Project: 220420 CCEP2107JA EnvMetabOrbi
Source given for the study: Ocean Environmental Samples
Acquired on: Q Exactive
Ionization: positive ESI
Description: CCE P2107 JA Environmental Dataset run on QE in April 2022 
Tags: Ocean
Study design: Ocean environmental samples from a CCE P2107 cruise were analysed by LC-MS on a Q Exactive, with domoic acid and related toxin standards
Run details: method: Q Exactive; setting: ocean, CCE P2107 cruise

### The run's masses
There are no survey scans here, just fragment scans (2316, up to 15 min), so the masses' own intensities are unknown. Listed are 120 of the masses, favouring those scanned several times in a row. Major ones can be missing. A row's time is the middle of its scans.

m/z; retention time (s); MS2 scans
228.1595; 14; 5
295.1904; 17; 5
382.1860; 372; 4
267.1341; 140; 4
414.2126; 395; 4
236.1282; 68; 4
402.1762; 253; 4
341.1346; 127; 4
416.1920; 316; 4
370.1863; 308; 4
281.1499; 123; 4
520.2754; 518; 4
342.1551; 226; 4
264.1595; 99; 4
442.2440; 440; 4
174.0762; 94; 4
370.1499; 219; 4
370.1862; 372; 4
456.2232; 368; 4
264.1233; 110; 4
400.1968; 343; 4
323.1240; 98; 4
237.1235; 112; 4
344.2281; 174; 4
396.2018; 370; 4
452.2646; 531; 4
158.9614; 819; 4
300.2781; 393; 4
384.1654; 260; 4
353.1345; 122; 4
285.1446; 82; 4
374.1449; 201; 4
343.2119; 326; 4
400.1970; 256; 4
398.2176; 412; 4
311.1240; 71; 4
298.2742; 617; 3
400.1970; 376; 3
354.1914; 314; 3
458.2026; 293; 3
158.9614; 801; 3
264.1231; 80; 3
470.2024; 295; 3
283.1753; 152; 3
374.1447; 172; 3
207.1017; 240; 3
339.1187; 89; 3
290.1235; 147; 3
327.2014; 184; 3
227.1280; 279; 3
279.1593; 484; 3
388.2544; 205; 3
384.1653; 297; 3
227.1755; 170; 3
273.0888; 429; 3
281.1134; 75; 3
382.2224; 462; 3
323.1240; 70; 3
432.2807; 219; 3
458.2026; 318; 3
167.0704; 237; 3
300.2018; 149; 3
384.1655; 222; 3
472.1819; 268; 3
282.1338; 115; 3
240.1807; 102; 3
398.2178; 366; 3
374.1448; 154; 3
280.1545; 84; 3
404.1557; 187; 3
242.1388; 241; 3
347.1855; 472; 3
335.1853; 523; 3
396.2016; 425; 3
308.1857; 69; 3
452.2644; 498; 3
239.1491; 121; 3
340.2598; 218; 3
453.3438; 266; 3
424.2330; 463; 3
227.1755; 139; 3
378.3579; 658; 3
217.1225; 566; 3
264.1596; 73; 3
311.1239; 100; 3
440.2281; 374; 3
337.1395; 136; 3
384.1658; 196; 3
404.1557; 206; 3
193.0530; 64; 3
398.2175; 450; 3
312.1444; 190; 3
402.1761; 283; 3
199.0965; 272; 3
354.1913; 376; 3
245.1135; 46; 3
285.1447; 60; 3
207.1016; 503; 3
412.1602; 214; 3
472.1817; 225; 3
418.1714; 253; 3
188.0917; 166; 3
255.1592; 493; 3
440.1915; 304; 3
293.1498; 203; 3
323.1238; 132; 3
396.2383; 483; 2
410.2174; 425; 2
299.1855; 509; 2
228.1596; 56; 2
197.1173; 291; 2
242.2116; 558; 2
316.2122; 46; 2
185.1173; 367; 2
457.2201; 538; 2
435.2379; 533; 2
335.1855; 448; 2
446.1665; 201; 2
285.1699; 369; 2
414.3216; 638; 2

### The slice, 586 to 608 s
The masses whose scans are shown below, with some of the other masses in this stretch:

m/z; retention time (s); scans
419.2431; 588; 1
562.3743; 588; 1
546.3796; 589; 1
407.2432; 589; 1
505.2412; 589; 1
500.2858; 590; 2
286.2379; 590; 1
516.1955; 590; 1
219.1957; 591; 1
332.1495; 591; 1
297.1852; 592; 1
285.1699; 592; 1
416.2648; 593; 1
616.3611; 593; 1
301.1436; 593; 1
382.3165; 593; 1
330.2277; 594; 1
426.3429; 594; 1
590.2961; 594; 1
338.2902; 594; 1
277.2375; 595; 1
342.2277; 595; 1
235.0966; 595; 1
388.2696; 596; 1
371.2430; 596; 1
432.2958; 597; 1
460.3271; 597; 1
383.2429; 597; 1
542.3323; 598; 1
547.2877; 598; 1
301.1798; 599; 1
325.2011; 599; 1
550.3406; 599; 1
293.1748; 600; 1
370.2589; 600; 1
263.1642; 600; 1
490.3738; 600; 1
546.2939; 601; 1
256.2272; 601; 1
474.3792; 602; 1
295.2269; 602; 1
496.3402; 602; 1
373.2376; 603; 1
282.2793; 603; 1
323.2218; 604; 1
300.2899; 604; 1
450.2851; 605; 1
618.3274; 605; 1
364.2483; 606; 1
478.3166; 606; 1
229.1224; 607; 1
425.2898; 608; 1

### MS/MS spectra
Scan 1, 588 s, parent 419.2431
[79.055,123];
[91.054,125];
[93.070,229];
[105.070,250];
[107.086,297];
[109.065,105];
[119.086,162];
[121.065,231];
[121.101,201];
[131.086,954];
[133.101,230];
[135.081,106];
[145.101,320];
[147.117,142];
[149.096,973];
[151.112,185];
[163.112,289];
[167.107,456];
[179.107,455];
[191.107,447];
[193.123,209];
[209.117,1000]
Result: Composition C24H35O6+; not identified further.
Assigned peaks:
  79.055: C6H7+
  91.054: C7H7+
  93.070: C7H9+
  105.070: C8H9+
  107.086: C8H11+
  109.065: C7H9O+
  119.086: C9H11+
  121.065: C8H9O+
  121.101: C9H13+
  131.086: C10H11+
  133.101: C10H13+
  135.081: C9H11O+
  145.101: C11H13+
  147.117: C11H15+
  149.096: C10H13O+
  151.112: C10H15O+
  163.112: C11H15O+
  167.107: C10H15O2+
  179.107: C11H15O2+
  191.107: C12H15O2+
  193.123: C12H17O2+
  209.117: C12H17O3+

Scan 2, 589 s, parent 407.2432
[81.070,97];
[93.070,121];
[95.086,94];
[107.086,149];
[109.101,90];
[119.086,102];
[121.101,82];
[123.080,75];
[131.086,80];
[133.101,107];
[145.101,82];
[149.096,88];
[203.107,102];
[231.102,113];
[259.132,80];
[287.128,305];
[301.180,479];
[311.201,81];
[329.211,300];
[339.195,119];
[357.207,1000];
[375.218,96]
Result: C23H35O6+; most likely C23H34O6 as [M+H]+. No structure assigned.
Assigned peaks:
  81.070: C6H9+
  93.070: C7H9+
  95.086: C7H11+
  107.086: C8H11+
  109.101: C8H13+
  119.086: C9H11+
  121.101: C9H13+
  123.080: C8H11O+
  131.086: C10H11+
  133.101: C10H13+
  145.101: C11H13+
  149.096: C10H13O+
  203.107: C13H15O2+
  231.102: C14H15O3+
  301.180: C19H25O3+
  311.201: C21H27O2+
  329.211: C21H29O3+ (loss of C2H6O3)
  339.195: C22H27O3+
  357.207: C22H29O4+
  375.218: C22H31O5+ (loss of CH4O)

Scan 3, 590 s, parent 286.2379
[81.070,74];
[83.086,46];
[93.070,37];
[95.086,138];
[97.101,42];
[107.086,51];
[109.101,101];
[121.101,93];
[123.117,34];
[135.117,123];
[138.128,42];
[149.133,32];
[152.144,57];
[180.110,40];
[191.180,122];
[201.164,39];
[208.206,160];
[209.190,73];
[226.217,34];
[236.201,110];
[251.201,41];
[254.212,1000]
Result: Composition C16H32NO3+; not identified further.
Assigned peaks:
  81.070: C6H9+
  83.086: C6H11+
  95.086: C7H11+
  97.101: C7H13+
  107.086: C8H11+
  109.101: C8H13+
  121.101: C9H13+
  135.117: C10H15+
  138.128: C9H16N+
  152.144: C10H18N+
  191.180: C14H23+
  208.206: C14H26N+ (loss of C2H6O3)
  209.190: C14H25O+ (loss of C2H7NO2)
  236.201: C15H26NO+
  251.201: C16H27O2+ (loss of H2O + NH3)
  254.212: C15H28NO2+ (loss of CH4O)

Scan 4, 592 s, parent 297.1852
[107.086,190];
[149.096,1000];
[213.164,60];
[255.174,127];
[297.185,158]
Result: Composition C20H25O2+; not identified further.
Assigned peaks:
  107.086: C8H11+
  149.096: C10H13O+
  213.164: C16H21+ (loss of C4H4O2)
  255.174: C18H23O+ (loss of C2H2O)
  297.185: precursor

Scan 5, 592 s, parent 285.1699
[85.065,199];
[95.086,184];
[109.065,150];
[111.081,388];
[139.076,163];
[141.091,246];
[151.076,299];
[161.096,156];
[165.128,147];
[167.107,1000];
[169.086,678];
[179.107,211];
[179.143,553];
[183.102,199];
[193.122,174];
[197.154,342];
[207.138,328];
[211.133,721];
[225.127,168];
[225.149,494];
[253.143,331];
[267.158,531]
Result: C15H25O5+; most likely C15H24O5 as [M+H]+. No structure assigned.
Assigned peaks:
  85.065: C5H9O+
  95.086: C7H11+
  109.065: C7H9O+
  111.081: C7H11O+
  139.076: C8H11O2+
  141.091: C8H13O2+
  151.076: C9H11O2+
  165.128: C11H17O+
  167.107: C10H15O2+
  169.086: C9H13O3+
  179.107: C11H15O2+
  179.143: C12H19O+
  183.102: C10H15O3+
  193.122: C12H17O2+ (loss of C3H8O3)
  197.154: C12H21O2+ (loss of C3H4O3)
  207.138: C13H19O2+ (loss of C2H6O3)
  211.133: C12H19O3+ (loss of C3H6O2)
  225.149: C13H21O3+ (loss of C2H4O2)
  253.143: C14H21O4+ (loss of CH4O)

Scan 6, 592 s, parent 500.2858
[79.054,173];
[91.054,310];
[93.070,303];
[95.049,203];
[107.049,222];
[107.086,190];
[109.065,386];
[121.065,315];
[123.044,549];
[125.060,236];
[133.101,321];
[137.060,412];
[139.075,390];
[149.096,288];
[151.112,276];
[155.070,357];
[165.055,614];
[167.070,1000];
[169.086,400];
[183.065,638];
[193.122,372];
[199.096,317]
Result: C25H42NO9+; most likely C25H38O9 as [M+NH4]+. No structure assigned.
Assigned peaks:
  79.054: C6H7+
  91.054: C7H7+
  93.070: C7H9+
  95.049: C6H7O+
  107.049: C7H7O+
  107.086: C8H11+
  109.065: C7H9O+
  121.065: C8H9O+
  123.044: C7H7O2+
  125.060: C7H9O2+
  133.101: C10H13+
  137.060: C8H9O2+
  139.075: C8H11O2+
  149.096: C10H13O+
  151.112: C10H15O+
  155.070: C8H11O3+
  165.055: C9H9O3+
  167.070: C9H11O3+
  169.086: C9H13O3+
  183.065: C9H11O4+
  193.122: C12H17O2+
  199.096: C10H15O4+

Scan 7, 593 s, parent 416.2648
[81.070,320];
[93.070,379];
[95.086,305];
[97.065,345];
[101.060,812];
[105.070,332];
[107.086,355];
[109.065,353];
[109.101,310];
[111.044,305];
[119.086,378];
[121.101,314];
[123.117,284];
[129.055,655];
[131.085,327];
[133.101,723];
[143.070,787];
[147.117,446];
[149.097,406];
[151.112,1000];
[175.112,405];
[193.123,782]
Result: Composition C21H38NO7+; not identified further.
Assigned peaks:
  81.070: C6H9+
  93.070: C7H9+
  95.086: C7H11+
  97.065: C6H9O+
  101.060: C5H9O2+
  105.070: C8H9+
  107.086: C8H11+
  109.065: C7H9O+
  109.101: C8H13+
  111.044: C6H7O2+
  119.086: C9H11+
  121.101: C9H13+
  123.117: C9H15+
  129.055: C6H9O3+
  131.085: C10H11+
  133.101: C10H13+
  143.070: C7H11O3+
  147.117: C11H15+
  149.097: C10H13O+
  151.112: C10H15O+
  175.112: C12H15O+
  193.123: C12H17O2+

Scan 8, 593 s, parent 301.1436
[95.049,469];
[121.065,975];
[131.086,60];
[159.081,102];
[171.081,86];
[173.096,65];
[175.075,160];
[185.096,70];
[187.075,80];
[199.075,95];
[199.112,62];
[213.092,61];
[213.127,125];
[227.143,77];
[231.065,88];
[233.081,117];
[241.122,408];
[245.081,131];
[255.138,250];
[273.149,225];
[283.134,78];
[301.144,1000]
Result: Composition C18H21O4+; not identified further.
Assigned peaks:
  95.049: C6H7O+
  121.065: C8H9O+
  131.086: C10H11+
  159.081: C11H11O+
  171.081: C12H11O+
  173.096: C12H13O+
  175.075: C11H11O2+
  185.096: C13H13O+
  187.075: C12H11O2+
  199.075: C13H11O2+
  199.112: C14H15O+
  213.092: C14H13O2+ (loss of C4H8O2)
  213.127: C15H17O+ (loss of C3H4O3)
  227.143: C16H19O+ (loss of C2H2O3)
  231.065: C13H11O4+ (loss of C5H10)
  233.081: C13H13O4+ (loss of C5H8)
  241.122: C16H17O2+ (loss of C2H4O2)
  245.081: C14H13O4+ (loss of C4H8)
  255.138: C17H19O2+ (loss of CH2O2)
  273.149: C17H21O3+ (loss of CO)
  283.134: C18H19O3+ (loss of H2O)
  301.144: precursor

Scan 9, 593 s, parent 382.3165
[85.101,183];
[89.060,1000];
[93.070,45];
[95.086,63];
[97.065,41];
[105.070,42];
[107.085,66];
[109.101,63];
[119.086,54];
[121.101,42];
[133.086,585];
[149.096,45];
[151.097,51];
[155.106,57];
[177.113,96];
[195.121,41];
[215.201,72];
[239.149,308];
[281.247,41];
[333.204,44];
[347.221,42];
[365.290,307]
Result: C19H44NO6+; most likely C19H40O6 as [M+NH4]+. No structure assigned. Likely class: Organooxygen compounds.
Assigned peaks:
  85.101: C6H13+
  89.060: C4H9O2+
  93.070: C7H9+
  95.086: C7H11+
  97.065: C6H9O+
  105.070: C8H9+
  107.085: C8H11+
  109.101: C8H13+
  119.086: C9H11+
  121.101: C9H13+
  133.086: C6H13O3+
  149.096: C10H13O+
  151.097: C6H15O4+
  155.106: C9H15O2+
  177.113: C8H17O4+
  239.149: C10H23O6+
  281.247: C18H33O2+
  365.290: C19H41O6+ (loss of NH3)

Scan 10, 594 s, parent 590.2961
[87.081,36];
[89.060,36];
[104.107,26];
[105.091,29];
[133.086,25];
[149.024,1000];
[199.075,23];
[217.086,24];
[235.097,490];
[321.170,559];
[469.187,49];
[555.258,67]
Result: C31H44NO10+; most likely C31H40O10 as [M+NH4]+. No structure assigned.
Assigned peaks:
  149.024: C8H5O3+
  235.097: C13H15O4+
  321.170: C18H25O5+
Structure candidates for C31H40O10 [M+NH4]+, most likely first:
  CC(C)(CO)COC(=O)c1ccc(C(=O)OCC(C)(C)COC(=O)c2ccc(C(=O)OCC(C)(C)CO)cc2)cc1 (in silico) 0.13
  not listed 0.87

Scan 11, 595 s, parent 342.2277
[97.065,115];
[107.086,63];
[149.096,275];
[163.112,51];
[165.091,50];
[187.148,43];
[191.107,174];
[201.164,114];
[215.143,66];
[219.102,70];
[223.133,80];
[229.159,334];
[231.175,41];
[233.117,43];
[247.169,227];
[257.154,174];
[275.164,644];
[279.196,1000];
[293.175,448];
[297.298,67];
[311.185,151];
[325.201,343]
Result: C18H32NO5+; most likely C18H28O5 as [M+NH4]+. No structure assigned.
Assigned peaks:
  97.065: C6H9O+
  107.086: C8H11+
  149.096: C10H13O+
  163.112: C11H15O+
  165.091: C10H13O2+
  187.148: C14H19+
  201.164: C15H21+
  215.143: C15H19O+
  223.133: C13H19O3+
  229.159: C16H21O+
  231.175: C16H23O+
  247.169: C16H23O2+
  257.154: C17H21O2+
  275.164: C17H23O3+
  279.196: C17H27O3+ (loss of CH5NO2)
  293.175: C17H25O4+
  311.185: C17H27O5+ (loss of CH5N)
  325.201: C18H29O5+ (loss of NH3)

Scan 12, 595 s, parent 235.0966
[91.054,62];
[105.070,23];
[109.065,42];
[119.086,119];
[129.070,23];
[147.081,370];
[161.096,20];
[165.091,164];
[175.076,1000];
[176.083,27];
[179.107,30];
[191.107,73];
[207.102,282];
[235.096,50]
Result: Level 3: related to the [M+H]+ ion of 5-Methylmellein, Cc1ccc(O)c2c1CC(C)OC2=O, with +C2H2O (+42.0106 Da). Ion C13H15O4+, neutral C13H14O4. Likely change: an acetyl group added. The link is tentative.
Assigned peaks:
  91.054: C7H7+
  119.086: C9H11+
  129.070: C10H9+
  147.081: C10H11O+ (loss of C3H4O3)
  161.096: C11H13O+ (loss of C2H2O3)
  165.091: C10H13O2+ (loss of C3H2O2)
  175.076: C11H11O2+ (loss of C2H4O2)
  207.102: C12H15O3+ (loss of CO)
  235.096: precursor

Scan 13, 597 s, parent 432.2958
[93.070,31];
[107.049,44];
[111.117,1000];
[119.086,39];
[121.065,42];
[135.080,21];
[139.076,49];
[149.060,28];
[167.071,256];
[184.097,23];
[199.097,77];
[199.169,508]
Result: C22H42NO7+; most likely C22H38O7 as [M+NH4]+. No structure assigned.
Assigned peaks:
  107.049: C7H7O+
  111.117: C8H15+
  121.065: C8H9O+
  139.076: C8H11O2+
  167.071: C9H11O3+
  199.097: C10H15O4+
  199.169: C12H23O2+

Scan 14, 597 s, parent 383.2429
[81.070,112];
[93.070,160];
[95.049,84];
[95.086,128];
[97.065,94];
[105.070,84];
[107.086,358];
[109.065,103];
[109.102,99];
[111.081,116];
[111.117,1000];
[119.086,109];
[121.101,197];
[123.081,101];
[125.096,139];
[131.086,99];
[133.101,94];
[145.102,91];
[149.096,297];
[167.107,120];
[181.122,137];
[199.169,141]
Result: Composition C21H35O6+; not identified further.
Assigned peaks:
  81.070: C6H9+
  93.070: C7H9+
  95.049: C6H7O+
  95.086: C7H11+
  97.065: C6H9O+
  105.070: C8H9+
  107.086: C8H11+
  109.065: C7H9O+
  109.102: C8H13+
  111.081: C7H11O+
  111.117: C8H15+
  119.086: C9H11+
  121.101: C9H13+
  123.081: C8H11O+
  125.096: C8H13O+
  131.086: C10H11+
  133.101: C10H13+
  145.102: C11H13+
  149.096: C10H13O+
  167.107: C10H15O2+
  181.122: C11H17O2+
  199.169: C12H23O2+

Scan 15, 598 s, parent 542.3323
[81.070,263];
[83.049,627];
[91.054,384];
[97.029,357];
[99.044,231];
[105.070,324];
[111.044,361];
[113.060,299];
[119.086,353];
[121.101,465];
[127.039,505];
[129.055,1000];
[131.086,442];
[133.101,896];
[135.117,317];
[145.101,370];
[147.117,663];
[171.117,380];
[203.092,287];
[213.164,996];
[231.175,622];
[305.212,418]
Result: C28H48NO9+; most likely C28H44O9 as [M+NH4]+. No structure assigned.
Assigned peaks:
  81.070: C6H9+
  83.049: C5H7O+
  91.054: C7H7+
  97.029: C5H5O2+
  99.044: C5H7O2+
  105.070: C8H9+
  111.044: C6H7O2+
  113.060: C6H9O2+
  119.086: C9H11+
  121.101: C9H13+
  127.039: C6H7O3+
  129.055: C6H9O3+
  131.086: C10H11+
  133.101: C10H13+
  135.117: C10H15+
  145.101: C11H13+
  147.117: C11H15+
  171.117: C13H15+
  203.092: C9H15O5+
  213.164: C16H21+
  231.175: C16H23O+
  305.212: C19H29O3+

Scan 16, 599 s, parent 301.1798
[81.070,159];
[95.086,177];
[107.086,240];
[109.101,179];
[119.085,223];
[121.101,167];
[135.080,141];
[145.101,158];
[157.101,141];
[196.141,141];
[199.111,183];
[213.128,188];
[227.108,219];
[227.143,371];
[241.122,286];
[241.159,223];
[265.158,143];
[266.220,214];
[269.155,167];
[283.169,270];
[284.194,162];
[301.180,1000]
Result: Composition C19H25O3+; not identified further. May be an in-source fragment.
Assigned peaks:
  81.070: C6H9+
  95.086: C7H11+
  107.086: C8H11+
  109.101: C8H13+
  119.085: C9H11+
  121.101: C9H13+
  135.080: C9H11O+
  145.101: C11H13+
  157.101: C12H13+
  199.111: C14H15O+
  213.128: C15H17O+ (loss of C4H8O2)
  227.143: C16H19O+ (loss of C3H6O2)
  241.122: C16H17O2+ (loss of C3H8O)
  241.159: C17H21O+ (loss of C2H4O2)
  265.158: C19H21O+ (loss of 2 H2O)
  269.155: C18H21O2+ (loss of CH4O)
  283.169: C19H23O2+ (loss of H2O)
  301.180: precursor

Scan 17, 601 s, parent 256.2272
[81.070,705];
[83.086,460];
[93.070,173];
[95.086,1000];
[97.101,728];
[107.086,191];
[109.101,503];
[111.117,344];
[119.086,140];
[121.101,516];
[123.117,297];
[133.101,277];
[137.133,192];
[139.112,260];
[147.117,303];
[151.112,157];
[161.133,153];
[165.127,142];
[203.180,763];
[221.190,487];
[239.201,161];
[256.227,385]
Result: Composition C15H30NO2+; not identified further.
Assigned peaks:
  81.070: C6H9+
  83.086: C6H11+
  93.070: C7H9+
  95.086: C7H11+
  97.101: C7H13+
  107.086: C8H11+
  109.101: C8H13+
  111.117: C8H15+
  119.086: C9H11+
  121.101: C9H13+
  123.117: C9H15+
  133.101: C10H13+
  137.133: C10H17+
  139.112: C9H15O+
  161.133: C12H17+
  203.180: C15H23+ (loss of 2 H2O + NH3)
  221.190: C15H25O+ (loss of H2O + NH3)
  239.201: C15H27O2+ (loss of NH3)
  256.227: precursor

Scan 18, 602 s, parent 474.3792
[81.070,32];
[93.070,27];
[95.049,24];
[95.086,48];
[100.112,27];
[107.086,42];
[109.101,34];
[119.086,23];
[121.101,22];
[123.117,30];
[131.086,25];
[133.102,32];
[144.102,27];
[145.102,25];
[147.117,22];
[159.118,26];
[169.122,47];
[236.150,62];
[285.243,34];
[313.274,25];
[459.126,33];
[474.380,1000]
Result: Lipid: LDGTS 16:0 (C26H51NO6, [M+H]+).
Assigned peaks:
  81.070: C6H9+
  93.070: C7H9+
  95.049: C6H7O+
  95.086: C7H11+
  100.112: C6H14N+
  107.086: C8H11+
  109.101: C8H13+
  119.086: C9H11+
  121.101: C9H13+
  123.117: C9H15+
  131.086: C10H11+
  133.102: C10H13+
  144.102: C7H14NO2+
  145.102: C11H13+
  147.117: C11H15+
  159.118: C12H15+
  169.122: C10H17O2+
  236.150: C10H22NO5+
  285.243: C17H33O3+
  313.274: C19H37O3+
  474.380: precursor

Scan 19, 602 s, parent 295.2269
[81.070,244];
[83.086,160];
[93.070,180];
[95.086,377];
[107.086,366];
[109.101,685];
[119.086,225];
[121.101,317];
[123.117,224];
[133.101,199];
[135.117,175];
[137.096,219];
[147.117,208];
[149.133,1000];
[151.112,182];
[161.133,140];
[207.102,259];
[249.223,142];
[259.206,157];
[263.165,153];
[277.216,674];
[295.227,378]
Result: Composition C18H31O3+; not identified further.
Assigned peaks:
  81.070: C6H9+
  83.086: C6H11+
  93.070: C7H9+
  95.086: C7H11+
  107.086: C8H11+
  109.101: C8H13+
  119.086: C9H11+
  121.101: C9H13+
  123.117: C9H15+
  133.101: C10H13+
  135.117: C10H15+
  137.096: C9H13O+
  147.117: C11H15+
  149.133: C11H17+
  151.112: C10H15O+
  161.133: C12H17+
  259.206: C18H27O+ (loss of 2 H2O)
  277.216: C18H29O2+ (loss of H2O)
  295.227: precursor

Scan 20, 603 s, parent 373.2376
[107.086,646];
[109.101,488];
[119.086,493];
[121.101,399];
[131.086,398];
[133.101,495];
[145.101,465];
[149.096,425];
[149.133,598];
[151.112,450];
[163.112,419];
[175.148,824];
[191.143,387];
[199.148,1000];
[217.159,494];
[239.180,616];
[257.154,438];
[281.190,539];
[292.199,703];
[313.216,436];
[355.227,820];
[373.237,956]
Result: Composition C23H33O4+; not identified further.
Assigned peaks:
  107.086: C8H11+
  109.101: C8H13+
  119.086: C9H11+
  121.101: C9H13+
  131.086: C10H11+
  133.101: C10H13+
  145.101: C11H13+
  149.096: C10H13O+
  149.133: C11H17+
  151.112: C10H15O+
  163.112: C11H15O+
  175.148: C13H19+
  191.143: C13H19O+
  199.148: C15H19+
  217.159: C15H21O+
  239.180: C18H23+
  257.154: C17H21O2+
  281.190: C20H25O+ (loss of C3H8O3)
  313.216: C21H29O2+ (loss of C2H4O2)
  355.227: C23H31O3+ (loss of H2O)
  373.237: precursor

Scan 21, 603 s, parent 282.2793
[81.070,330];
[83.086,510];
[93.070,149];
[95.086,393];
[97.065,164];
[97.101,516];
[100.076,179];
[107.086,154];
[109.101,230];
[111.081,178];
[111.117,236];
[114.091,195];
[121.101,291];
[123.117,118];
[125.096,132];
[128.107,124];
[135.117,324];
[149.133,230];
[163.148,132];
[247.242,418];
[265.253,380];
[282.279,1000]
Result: Composition C18H36NO+; not identified further. Likely class: Fatty Acyls.
Assigned peaks:
  81.070: C6H9+
  83.086: C6H11+
  93.070: C7H9+
  95.086: C7H11+
  97.065: C6H9O+
  97.101: C7H13+
  100.076: C5H10NO+
  107.086: C8H11+
  109.101: C8H13+
  111.081: C7H11O+
  111.117: C8H15+
  114.091: C6H12NO+
  121.101: C9H13+
  123.117: C9H15+
  125.096: C8H13O+
  128.107: C7H14NO+
  135.117: C10H15+
  149.133: C11H17+
  247.242: C18H31+ (loss of H2O + NH3)
  265.253: C18H33O+ (loss of NH3)
  282.279: precursor

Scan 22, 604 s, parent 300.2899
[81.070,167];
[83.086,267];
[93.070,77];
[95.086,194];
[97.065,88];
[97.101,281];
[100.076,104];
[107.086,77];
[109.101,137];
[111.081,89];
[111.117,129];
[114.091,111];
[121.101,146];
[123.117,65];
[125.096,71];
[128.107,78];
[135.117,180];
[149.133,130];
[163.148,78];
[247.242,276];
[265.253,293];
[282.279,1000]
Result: Composition C18H38NO2+; not identified further.
Assigned peaks:
  81.070: C6H9+
  83.086: C6H11+
  93.070: C7H9+
  95.086: C7H11+
  97.065: C6H9O+
  97.101: C7H13+
  100.076: C5H10NO+
  107.086: C8H11+
  109.101: C8H13+
  111.081: C7H11O+
  111.117: C8H15+
  114.091: C6H12NO+
  121.101: C9H13+
  123.117: C9H15+
  125.096: C8H13O+
  128.107: C7H14NO+
  135.117: C10H15+
  149.133: C11H17+
  163.148: C12H19+
  247.242: C18H31+ (loss of 2 H2O + NH3)
  265.253: C18H33O+ (loss of H2O + NH3)
  282.279: C18H36NO+ (loss of H2O)

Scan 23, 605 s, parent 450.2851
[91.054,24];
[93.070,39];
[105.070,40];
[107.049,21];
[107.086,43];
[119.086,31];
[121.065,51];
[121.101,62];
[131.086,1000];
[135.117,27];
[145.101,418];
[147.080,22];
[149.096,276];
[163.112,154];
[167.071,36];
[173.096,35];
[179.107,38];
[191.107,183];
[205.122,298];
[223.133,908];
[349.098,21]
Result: Composition C25H40NO6+; not identified further.
Assigned peaks:
  105.070: C8H9+
  107.086: C8H11+
  121.065: C8H9O+
  121.101: C9H13+
  131.086: C10H11+
  145.101: C11H13+
  149.096: C10H13O+
  163.112: C11H15O+
  191.107: C12H15O2+
  205.122: C13H17O2+
  223.133: C13H19O3+

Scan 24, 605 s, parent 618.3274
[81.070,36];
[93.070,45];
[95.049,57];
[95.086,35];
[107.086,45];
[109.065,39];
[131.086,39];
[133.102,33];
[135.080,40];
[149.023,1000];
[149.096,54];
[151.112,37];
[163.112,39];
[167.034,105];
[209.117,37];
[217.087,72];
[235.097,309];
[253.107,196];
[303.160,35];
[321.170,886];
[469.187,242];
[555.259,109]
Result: Ranked ion formulas (unconfirmed): C33H48NO10+, score 0.78. If C33H48NO10+: assigned product ions: 555.259 C31H39O9+, 321.170 C18H25O5+, 253.107 C13H17O5+, 235.097 C13H15O4+, 217.087 C13H13O3+, 167.034 C8H7O4+, 149.096 C10H13O+, 149.023 C8H5O3+, 107.086 C8H11+, 95.049 C6H7O+, 93.070 C7H9+. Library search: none.

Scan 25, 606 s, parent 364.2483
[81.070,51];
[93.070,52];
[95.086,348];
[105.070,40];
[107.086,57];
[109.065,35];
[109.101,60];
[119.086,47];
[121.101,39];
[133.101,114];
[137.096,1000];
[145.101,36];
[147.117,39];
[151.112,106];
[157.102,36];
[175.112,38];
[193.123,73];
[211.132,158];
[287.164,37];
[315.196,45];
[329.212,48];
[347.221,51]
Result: Composition C21H34NO4+; not identified further.
Assigned peaks:
  81.070: C6H9+
  93.070: C7H9+
  95.086: C7H11+
  105.070: C8H9+
  107.086: C8H11+
  109.101: C8H13+
  119.086: C9H11+
  133.101: C10H13+
  137.096: C9H13O+
  151.112: C10H15O+
  193.123: C12H17O2+
  211.132: C12H19O3+
  315.196: C20H27O3+
  329.212: C21H29O3+ (loss of H2O + NH3)

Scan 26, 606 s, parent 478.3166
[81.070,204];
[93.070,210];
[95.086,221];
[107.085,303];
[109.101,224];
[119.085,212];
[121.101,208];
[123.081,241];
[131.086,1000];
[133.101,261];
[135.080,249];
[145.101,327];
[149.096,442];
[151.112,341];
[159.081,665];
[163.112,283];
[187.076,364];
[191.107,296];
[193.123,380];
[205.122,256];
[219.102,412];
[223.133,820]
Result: Composition C27H44NO6+; not identified further.
Assigned peaks:
  81.070: C6H9+
  93.070: C7H9+
  95.086: C7H11+
  107.085: C8H11+
  109.101: C8H13+
  119.085: C9H11+
  121.101: C9H13+
  123.081: C8H11O+
  131.086: C10H11+
  133.101: C10H13+
  135.080: C9H11O+
  145.101: C11H13+
  149.096: C10H13O+
  151.112: C10H15O+
  159.081: C11H11O+
  163.112: C11H15O+
  187.076: C12H11O2+
  191.107: C12H15O2+
  193.123: C12H17O2+
  205.122: C13H17O2+
  219.102: C13H15O3+
  223.133: C13H19O3+

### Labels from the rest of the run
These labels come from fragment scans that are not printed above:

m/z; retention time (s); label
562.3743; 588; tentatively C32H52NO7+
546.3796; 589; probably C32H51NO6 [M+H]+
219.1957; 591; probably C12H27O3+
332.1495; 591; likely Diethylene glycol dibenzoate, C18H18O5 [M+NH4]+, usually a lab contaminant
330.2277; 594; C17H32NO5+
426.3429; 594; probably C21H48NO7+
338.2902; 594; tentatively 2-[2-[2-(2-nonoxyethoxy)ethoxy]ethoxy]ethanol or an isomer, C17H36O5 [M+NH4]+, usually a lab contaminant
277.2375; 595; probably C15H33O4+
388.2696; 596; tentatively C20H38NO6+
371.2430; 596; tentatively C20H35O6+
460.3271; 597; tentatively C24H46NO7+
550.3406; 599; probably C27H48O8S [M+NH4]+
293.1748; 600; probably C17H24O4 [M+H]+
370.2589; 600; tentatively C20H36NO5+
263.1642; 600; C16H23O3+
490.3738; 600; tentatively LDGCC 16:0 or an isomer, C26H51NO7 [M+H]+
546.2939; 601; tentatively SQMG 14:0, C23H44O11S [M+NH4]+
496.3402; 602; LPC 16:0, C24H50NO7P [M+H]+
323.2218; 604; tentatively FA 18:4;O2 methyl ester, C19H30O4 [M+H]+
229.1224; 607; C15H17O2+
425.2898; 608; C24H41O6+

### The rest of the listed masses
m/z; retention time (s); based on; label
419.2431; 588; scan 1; C24H35O6+
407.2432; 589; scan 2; probably C23H34O6 [M+H]+
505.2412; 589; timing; probably [M+Na]+ of the molecule that gives 500.2858 (C25H38O9)
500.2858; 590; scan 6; probably C25H38O9 [M+NH4]+
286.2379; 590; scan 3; C16H32NO3+
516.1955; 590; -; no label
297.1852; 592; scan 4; C20H25O2+
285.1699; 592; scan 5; probably C15H24O5 [M+H]+
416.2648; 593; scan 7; C21H38NO7+
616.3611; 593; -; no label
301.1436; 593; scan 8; C18H21O4+
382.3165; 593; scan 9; probably C19H40O6 [M+NH4]+
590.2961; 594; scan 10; probably C31H40O10 [M+NH4]+
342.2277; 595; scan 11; probably C18H28O5 [M+NH4]+
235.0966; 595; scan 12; probably C13H14O4 [M+H]+
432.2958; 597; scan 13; probably C22H38O7 [M+NH4]+
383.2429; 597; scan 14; C21H35O6+
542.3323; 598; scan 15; probably C28H44O9 [M+NH4]+
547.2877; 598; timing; probably [M+Na]+ of the molecule that gives 542.3323 (C28H44O9)
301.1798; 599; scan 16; probably C19H25O3+
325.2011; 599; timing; probably [M+H]+ of the molecule that gives 342.2277 (C18H28O5)
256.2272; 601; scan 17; C15H30NO2+
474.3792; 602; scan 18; LDGTS 16:0, C26H51NO6 [M+H]+
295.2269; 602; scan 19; C18H31O3+
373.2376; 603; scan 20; C23H33O4+
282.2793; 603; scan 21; C18H36NO+
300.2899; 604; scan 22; C18H38NO2+
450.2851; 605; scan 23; C25H40NO6+
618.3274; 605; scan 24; no label
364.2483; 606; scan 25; C21H34NO4+
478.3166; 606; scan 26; C27H44NO6+

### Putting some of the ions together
- At 590 s, 2 masses probably come from one molecule, C25H38O9: 500.2858 [M+NH4]+ and 505.2412 [M+Na]+.
- At 595 s, 2 masses probably come from one molecule, C18H28O5: 342.2277 [M+NH4]+ and 325.2011 [M+H]+.
- At 598 s, 2 masses probably come from one molecule, C28H44O9: 542.3323 [M+NH4]+ and 547.2877 [M+Na]+.